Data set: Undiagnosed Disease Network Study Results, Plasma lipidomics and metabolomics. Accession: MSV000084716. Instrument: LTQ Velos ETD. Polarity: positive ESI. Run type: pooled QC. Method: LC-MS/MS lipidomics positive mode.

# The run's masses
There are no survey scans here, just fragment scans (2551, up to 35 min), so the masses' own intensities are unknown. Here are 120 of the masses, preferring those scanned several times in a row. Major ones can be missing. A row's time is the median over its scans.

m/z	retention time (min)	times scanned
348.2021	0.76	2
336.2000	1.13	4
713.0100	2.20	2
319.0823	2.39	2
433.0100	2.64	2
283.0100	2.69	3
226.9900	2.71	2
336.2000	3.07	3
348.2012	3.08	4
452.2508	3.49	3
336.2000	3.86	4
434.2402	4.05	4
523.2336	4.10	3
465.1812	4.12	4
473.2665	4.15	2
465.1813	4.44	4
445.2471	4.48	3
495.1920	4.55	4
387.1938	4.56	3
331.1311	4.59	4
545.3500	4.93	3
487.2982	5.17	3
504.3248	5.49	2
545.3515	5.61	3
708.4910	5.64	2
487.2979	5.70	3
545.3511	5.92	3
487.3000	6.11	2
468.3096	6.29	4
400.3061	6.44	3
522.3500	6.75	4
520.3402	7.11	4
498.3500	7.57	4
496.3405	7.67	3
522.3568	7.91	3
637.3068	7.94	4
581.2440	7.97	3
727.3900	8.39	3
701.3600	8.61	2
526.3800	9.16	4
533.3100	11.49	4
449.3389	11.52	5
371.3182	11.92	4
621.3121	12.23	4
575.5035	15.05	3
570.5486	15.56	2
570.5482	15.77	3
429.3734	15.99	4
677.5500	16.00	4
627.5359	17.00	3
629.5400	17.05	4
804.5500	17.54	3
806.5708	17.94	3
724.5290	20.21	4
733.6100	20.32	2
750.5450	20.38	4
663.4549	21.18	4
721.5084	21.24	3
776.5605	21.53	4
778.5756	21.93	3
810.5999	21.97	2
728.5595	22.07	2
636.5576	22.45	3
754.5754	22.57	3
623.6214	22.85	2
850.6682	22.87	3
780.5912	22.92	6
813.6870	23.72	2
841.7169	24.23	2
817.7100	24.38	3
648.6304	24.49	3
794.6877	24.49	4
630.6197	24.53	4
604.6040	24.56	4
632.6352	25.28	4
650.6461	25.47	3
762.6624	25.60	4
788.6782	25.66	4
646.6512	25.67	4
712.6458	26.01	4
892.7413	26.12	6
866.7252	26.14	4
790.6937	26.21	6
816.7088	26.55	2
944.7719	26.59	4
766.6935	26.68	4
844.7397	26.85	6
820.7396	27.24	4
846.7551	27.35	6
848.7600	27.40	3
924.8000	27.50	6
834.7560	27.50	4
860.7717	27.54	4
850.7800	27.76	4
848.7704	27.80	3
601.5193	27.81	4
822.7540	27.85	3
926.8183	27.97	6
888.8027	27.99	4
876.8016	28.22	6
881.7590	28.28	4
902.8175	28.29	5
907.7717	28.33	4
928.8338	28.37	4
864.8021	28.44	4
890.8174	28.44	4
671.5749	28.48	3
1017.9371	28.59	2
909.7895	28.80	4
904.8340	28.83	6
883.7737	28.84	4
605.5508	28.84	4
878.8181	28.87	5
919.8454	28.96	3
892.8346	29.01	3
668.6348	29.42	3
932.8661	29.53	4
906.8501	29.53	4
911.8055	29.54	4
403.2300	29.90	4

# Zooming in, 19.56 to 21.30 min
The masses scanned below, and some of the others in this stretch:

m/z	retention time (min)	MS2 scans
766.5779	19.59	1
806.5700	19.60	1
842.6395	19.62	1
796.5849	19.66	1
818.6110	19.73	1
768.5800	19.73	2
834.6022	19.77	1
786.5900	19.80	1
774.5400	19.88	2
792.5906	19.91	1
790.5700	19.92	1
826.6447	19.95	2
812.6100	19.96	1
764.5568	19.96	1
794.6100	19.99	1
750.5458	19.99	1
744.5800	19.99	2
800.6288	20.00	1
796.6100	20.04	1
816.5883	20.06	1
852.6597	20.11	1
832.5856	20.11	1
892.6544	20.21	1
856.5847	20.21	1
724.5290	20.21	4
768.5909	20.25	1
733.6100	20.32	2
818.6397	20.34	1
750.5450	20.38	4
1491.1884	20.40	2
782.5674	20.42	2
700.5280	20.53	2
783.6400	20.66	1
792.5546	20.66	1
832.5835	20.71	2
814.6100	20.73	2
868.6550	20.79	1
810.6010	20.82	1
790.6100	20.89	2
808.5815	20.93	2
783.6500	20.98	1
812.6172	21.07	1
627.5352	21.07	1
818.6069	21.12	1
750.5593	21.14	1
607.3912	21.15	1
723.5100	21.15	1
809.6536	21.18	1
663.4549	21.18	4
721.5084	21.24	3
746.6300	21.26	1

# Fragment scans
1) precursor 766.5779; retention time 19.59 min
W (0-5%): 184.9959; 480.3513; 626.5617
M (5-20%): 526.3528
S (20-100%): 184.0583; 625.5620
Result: Best ion formula, uncertain: C44H81NO7P+. A better scan would help confirm this.

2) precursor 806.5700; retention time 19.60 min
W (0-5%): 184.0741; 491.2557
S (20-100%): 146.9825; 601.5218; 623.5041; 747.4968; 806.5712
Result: Probably PC 36:3, C44H82NO8P, as [M+Na]+.
Peak formulas, by exact mass: 806.5712: precursor; 747.4968: C41H73NaO8P+ loss of C3H9N; 601.5218: C39H69O4+; 146.9825: C2H5NaO4P+

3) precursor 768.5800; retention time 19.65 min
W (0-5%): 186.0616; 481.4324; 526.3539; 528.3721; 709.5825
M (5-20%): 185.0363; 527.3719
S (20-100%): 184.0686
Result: Best ion formula, uncertain: C44H81NO7P+. The selected precursor is its M+2 isotope peak.

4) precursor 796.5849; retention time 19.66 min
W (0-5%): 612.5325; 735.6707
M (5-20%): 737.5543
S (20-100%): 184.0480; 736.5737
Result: Best ion formula, uncertain: C45H83NO8P+. A better scan would help confirm this.

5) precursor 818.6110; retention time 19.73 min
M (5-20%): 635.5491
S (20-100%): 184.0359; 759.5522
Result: Best ion formula, uncertain: C48H85NO7P+. A better scan would help confirm this.

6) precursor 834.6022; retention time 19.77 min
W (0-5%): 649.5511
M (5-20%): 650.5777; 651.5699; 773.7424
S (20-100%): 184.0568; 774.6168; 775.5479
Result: Tentatively the lipid PC 40:6 (C48H84NO8P, [M+H]+).

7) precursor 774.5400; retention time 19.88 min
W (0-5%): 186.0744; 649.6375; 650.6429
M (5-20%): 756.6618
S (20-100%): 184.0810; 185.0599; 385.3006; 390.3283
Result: Best ion formula, uncertain: C45H77NO7P+. A better scan would help confirm this.

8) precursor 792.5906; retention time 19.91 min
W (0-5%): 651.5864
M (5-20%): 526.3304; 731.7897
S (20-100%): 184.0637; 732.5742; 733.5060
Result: Best ion formula, uncertain: C46H83NO7P+. A better scan would help confirm this.

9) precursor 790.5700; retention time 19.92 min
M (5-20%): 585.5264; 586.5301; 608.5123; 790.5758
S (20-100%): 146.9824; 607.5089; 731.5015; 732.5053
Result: C44H82NNaO7P+; most likely C44H82NO7P as [M+Na]+. No structure assigned.
Peak formulas, by exact mass: 790.5758: precursor; 731.5015: C41H73NaO7P+ loss of C3H9N; 585.5264: C39H69O3+; 146.9824: C2H5NaO4P+

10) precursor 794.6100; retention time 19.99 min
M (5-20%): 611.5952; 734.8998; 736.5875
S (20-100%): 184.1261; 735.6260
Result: C46H85NO7P+; most likely C46H84NO7P as [M+H]+. No structure assigned. A better scan would help confirm this.

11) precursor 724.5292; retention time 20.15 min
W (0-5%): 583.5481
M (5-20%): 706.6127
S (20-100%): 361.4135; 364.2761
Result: Tentatively the lipid PE 36:3 (C41H76NO8P, [M+H-H2O]+). A better scan would help confirm this.

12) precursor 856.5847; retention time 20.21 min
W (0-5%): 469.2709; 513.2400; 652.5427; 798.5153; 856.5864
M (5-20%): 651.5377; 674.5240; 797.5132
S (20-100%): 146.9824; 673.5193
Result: Tentatively the lipid PC 40:6 (C48H84NO8P, [M+Na]+).
Peak formulas, by exact mass: 856.5864: precursor; 797.5132: C45H75NaO8P+ loss of C3H9N; 651.5377: C43H71O4+; 513.2400: C27H39NaO6P+; 146.9824: C2H5NaO4P+

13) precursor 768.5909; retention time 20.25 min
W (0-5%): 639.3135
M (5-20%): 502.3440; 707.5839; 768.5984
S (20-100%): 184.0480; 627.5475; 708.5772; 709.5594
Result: Best ion formula, uncertain: C44H83NO7P+. A better scan would help confirm this.

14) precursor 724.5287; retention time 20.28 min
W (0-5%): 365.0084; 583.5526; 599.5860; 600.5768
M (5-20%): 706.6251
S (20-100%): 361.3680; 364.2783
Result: Best ion formula, uncertain: C41H75NO7P+. A better scan would help confirm this.

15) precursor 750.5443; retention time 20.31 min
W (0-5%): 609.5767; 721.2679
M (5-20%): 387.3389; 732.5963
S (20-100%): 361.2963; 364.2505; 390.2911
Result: Probably PE 38:4, C43H78NO8P, as [M+H-H2O]+.
Peak formulas, by exact mass: 364.2505: C21H34NO4+

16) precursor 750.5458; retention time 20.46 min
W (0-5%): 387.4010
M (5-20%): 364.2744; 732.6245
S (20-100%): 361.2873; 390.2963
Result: Best ion formula, uncertain: C43H77NO7P+. A better scan would help confirm this.

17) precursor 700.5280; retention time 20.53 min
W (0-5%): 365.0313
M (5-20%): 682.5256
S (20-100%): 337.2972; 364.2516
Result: Composition C39H75NO7P+; not identified further. A better scan would help confirm this.

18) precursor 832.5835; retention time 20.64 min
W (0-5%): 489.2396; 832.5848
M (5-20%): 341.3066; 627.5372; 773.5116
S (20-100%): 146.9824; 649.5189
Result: Tentatively the lipid PC 38:4 (C46H84NO8P, [M+Na]+).
Peak formulas, by exact mass: 832.5848: precursor; 773.5116: C43H75NaO8P+ loss of C3H9N; 627.5372: C41H71O4+; 341.3066: C21H41O3+; 146.9824: C2H5NaO4P+

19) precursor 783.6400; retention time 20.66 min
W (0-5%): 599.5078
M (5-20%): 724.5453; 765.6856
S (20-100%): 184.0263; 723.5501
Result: Best ion formula, uncertain: C45H88N2O6P+. A better scan would help confirm this.

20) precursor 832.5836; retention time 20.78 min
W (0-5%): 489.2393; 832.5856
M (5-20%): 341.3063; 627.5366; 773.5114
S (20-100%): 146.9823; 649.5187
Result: Tentatively the lipid PC 38:4 (C46H84NO8P, [M+Na]+).
Peak formulas, by exact mass: 832.5856: precursor; 773.5114: C43H75NaO8P+ loss of C3H9N; 489.2393: C25H39NaO6P+; 341.3063: C21H41O3+; 146.9823: C2H5NaO4P+

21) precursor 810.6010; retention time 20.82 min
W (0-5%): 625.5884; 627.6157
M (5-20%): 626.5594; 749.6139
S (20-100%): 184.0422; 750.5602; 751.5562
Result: Probably PC 38:4, C46H84NO8P, as [M+H]+.
Peak formulas, by exact mass: 751.5562: C43H78NO7P+•; 750.5602: C44H79O7P+•

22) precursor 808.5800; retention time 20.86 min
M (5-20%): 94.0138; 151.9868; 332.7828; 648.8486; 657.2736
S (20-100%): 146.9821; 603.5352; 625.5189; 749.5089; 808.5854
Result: Best ion formula, uncertain: C44H84NNaO8P+.
Peak formulas, by exact mass: 808.5854: precursor; 749.5089: C41H75NaO8P+ loss of C3H9N; 146.9821: C2H5NaO4P+; 94.0138: CH4NO4+

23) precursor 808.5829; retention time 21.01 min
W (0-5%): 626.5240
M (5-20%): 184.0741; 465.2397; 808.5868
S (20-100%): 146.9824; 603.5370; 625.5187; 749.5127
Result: Composition C44H84NNaO8P+; not identified further.
Peak formulas, by exact mass: 808.5868: precursor; 749.5127: C41H75NaO8P+ loss of C3H9N; 603.5370: C39H71O4+; 465.2397: C23H39NaO6P+; 146.9824: C2H5NaO4P+

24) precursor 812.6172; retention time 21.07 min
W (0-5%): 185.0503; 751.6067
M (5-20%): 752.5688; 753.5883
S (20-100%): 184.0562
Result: Composition C46H87NO8P+; not identified further. A better scan would help confirm this.

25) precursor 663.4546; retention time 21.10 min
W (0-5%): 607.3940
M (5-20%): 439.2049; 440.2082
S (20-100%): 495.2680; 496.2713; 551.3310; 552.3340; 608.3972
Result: Likely Tris(2,4-di-tert-butylphenyl)phosphate, CC(C)(C)c1ccc(OP(=O)(Oc2ccc(C(C)(C)C)cc2C(C)(C)C)Oc2ccc(C(C)(C)C)cc2C(C)(C)C)c(C(C)(C)C)c1 (C42H63O4P, [M+H]+).

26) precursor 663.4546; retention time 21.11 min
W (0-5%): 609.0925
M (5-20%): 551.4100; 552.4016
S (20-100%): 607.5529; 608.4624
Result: Composition C42H64O4P+; not identified further. A better scan would help confirm this. Much of the strong signal is not assigned to this ion.

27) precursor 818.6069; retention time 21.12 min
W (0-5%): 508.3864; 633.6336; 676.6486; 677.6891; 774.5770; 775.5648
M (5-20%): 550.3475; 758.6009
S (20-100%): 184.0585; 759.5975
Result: Best ion formula, uncertain: C48H85NO7P+. A better scan would help confirm this.

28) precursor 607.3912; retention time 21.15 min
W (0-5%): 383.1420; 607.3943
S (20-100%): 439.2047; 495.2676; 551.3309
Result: C38H56O4P+; most likely C38H55O4P as [M+H]+. No structure assigned.
Peak formulas, by exact mass: 607.3943: precursor; 551.3309: C34H48O4P+ loss of C4H8; 495.2676: C30H40O4P+; 439.2047: C26H32O4P+
Chance of each structure for C38H55O4P [M+H]+: CC(C)(C)c1ccc(OP(=O)(Oc2ccc(C(C)(C)C)cc2C(C)(C)C)Oc2ccc(C(C)(C)C)cc2C(C)(C)C)cc1 (in silico) 16%; (2-tert-butylphenyl) bis(2,4-ditert-butylphenyl) phosphate, CC(C)(C)c1ccc(OP(=O)(Oc2ccccc2C(C)(C)C)Oc2ccc(C(C)(C)C)cc2C(C)(C)C)c(C(C)(C)C)c1 4%; not listed 80%

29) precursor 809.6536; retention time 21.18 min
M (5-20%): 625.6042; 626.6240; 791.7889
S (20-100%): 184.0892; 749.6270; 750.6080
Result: Best ion formula, uncertain: C47H90N2O6P+. A better scan would help confirm this.
Peak formulas, by exact mass: 750.6080: C44H83N2O5P+•; 626.6240: C43H80NO+

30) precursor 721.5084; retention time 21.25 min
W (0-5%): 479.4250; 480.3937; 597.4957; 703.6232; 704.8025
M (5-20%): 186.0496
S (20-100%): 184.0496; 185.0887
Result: Best ion formula, uncertain: C38H73O12+. A better scan would help confirm this. Much of the strong signal is not assigned to this ion.

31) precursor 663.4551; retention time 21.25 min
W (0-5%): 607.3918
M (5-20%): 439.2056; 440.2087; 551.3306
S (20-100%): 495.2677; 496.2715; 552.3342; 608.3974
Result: Likely Tris(2,4-di-tert-butylphenyl)phosphate, CC(C)(C)c1ccc(OP(=O)(Oc2ccc(C(C)(C)C)cc2C(C)(C)C)Oc2ccc(C(C)(C)C)cc2C(C)(C)C)c(C(C)(C)C)c1 (C42H63O4P, [M+H]+).

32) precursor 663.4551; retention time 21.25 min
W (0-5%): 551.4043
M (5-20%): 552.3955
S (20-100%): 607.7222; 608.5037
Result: Composition C42H64O4P+; not identified further. A better scan would help confirm this. Much of the strong signal is not assigned to this ion.

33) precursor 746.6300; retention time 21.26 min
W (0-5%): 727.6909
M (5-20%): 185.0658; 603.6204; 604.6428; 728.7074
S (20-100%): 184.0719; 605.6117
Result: Best ion formula, uncertain: C42H86N2O6P+. The selected precursor is its M+1 isotope peak.

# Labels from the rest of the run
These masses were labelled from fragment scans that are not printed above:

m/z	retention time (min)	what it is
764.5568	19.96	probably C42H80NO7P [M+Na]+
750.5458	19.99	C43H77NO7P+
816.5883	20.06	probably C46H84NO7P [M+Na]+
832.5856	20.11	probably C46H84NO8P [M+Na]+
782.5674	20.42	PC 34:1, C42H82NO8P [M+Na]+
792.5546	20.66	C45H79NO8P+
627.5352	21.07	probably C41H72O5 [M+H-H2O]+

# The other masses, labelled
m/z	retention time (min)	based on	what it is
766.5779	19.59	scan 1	tentatively C44H81NO7P+
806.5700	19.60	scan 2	likely PC 36:3, C44H82NO8P [M+Na]+
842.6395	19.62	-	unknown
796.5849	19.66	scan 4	tentatively C45H83NO8P+
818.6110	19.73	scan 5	tentatively C48H85NO7P+
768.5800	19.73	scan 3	perhaps an isotope peak of C44H81NO7P+
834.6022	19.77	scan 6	tentatively PC 40:6, C48H84NO8P [M+H]+
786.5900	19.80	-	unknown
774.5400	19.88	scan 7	tentatively C45H77NO7P+
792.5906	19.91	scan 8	tentatively C46H83NO7P+
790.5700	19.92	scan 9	probably C44H82NO7P [M+Na]+
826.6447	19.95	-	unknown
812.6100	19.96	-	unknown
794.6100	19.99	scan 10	probably C46H84NO7P [M+H]+
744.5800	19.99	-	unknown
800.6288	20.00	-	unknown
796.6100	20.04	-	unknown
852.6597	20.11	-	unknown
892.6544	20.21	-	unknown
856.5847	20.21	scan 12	tentatively PC 40:6, C48H84NO8P [M+Na]+
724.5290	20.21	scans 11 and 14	tentatively PE 36:3, C41H76NO8P [M+H-H2O]+
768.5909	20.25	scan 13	tentatively C44H83NO7P+
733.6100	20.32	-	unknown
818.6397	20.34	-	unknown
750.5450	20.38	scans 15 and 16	likely PE 38:4, C43H78NO8P [M+H-H2O]+
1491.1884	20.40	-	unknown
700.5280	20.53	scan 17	probably C39H75NO7P+
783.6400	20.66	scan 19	tentatively C45H88N2O6P+
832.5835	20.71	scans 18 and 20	tentatively PC 38:4, C46H84NO8P [M+Na]+
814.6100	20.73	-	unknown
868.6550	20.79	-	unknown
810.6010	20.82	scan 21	likely PC 38:4, C46H84NO8P [M+H]+
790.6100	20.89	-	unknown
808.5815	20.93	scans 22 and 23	tentatively C44H84NNaO8P+
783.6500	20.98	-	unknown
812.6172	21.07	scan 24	probably C46H87NO8P+
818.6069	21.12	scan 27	tentatively C48H85NO7P+
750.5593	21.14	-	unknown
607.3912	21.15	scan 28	probably C38H55O4P [M+H]+
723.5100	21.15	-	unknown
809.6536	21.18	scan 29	tentatively C47H90N2O6P+
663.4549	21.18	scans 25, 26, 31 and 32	likely Tris(2,4-di-tert-butylphenyl)phosphate, C42H63O4P [M+H]+, usually a lab contaminant
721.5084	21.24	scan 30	tentatively C38H73O12+ (the spectrum may be mixed)
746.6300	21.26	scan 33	perhaps an isotope peak of C42H86N2O6P+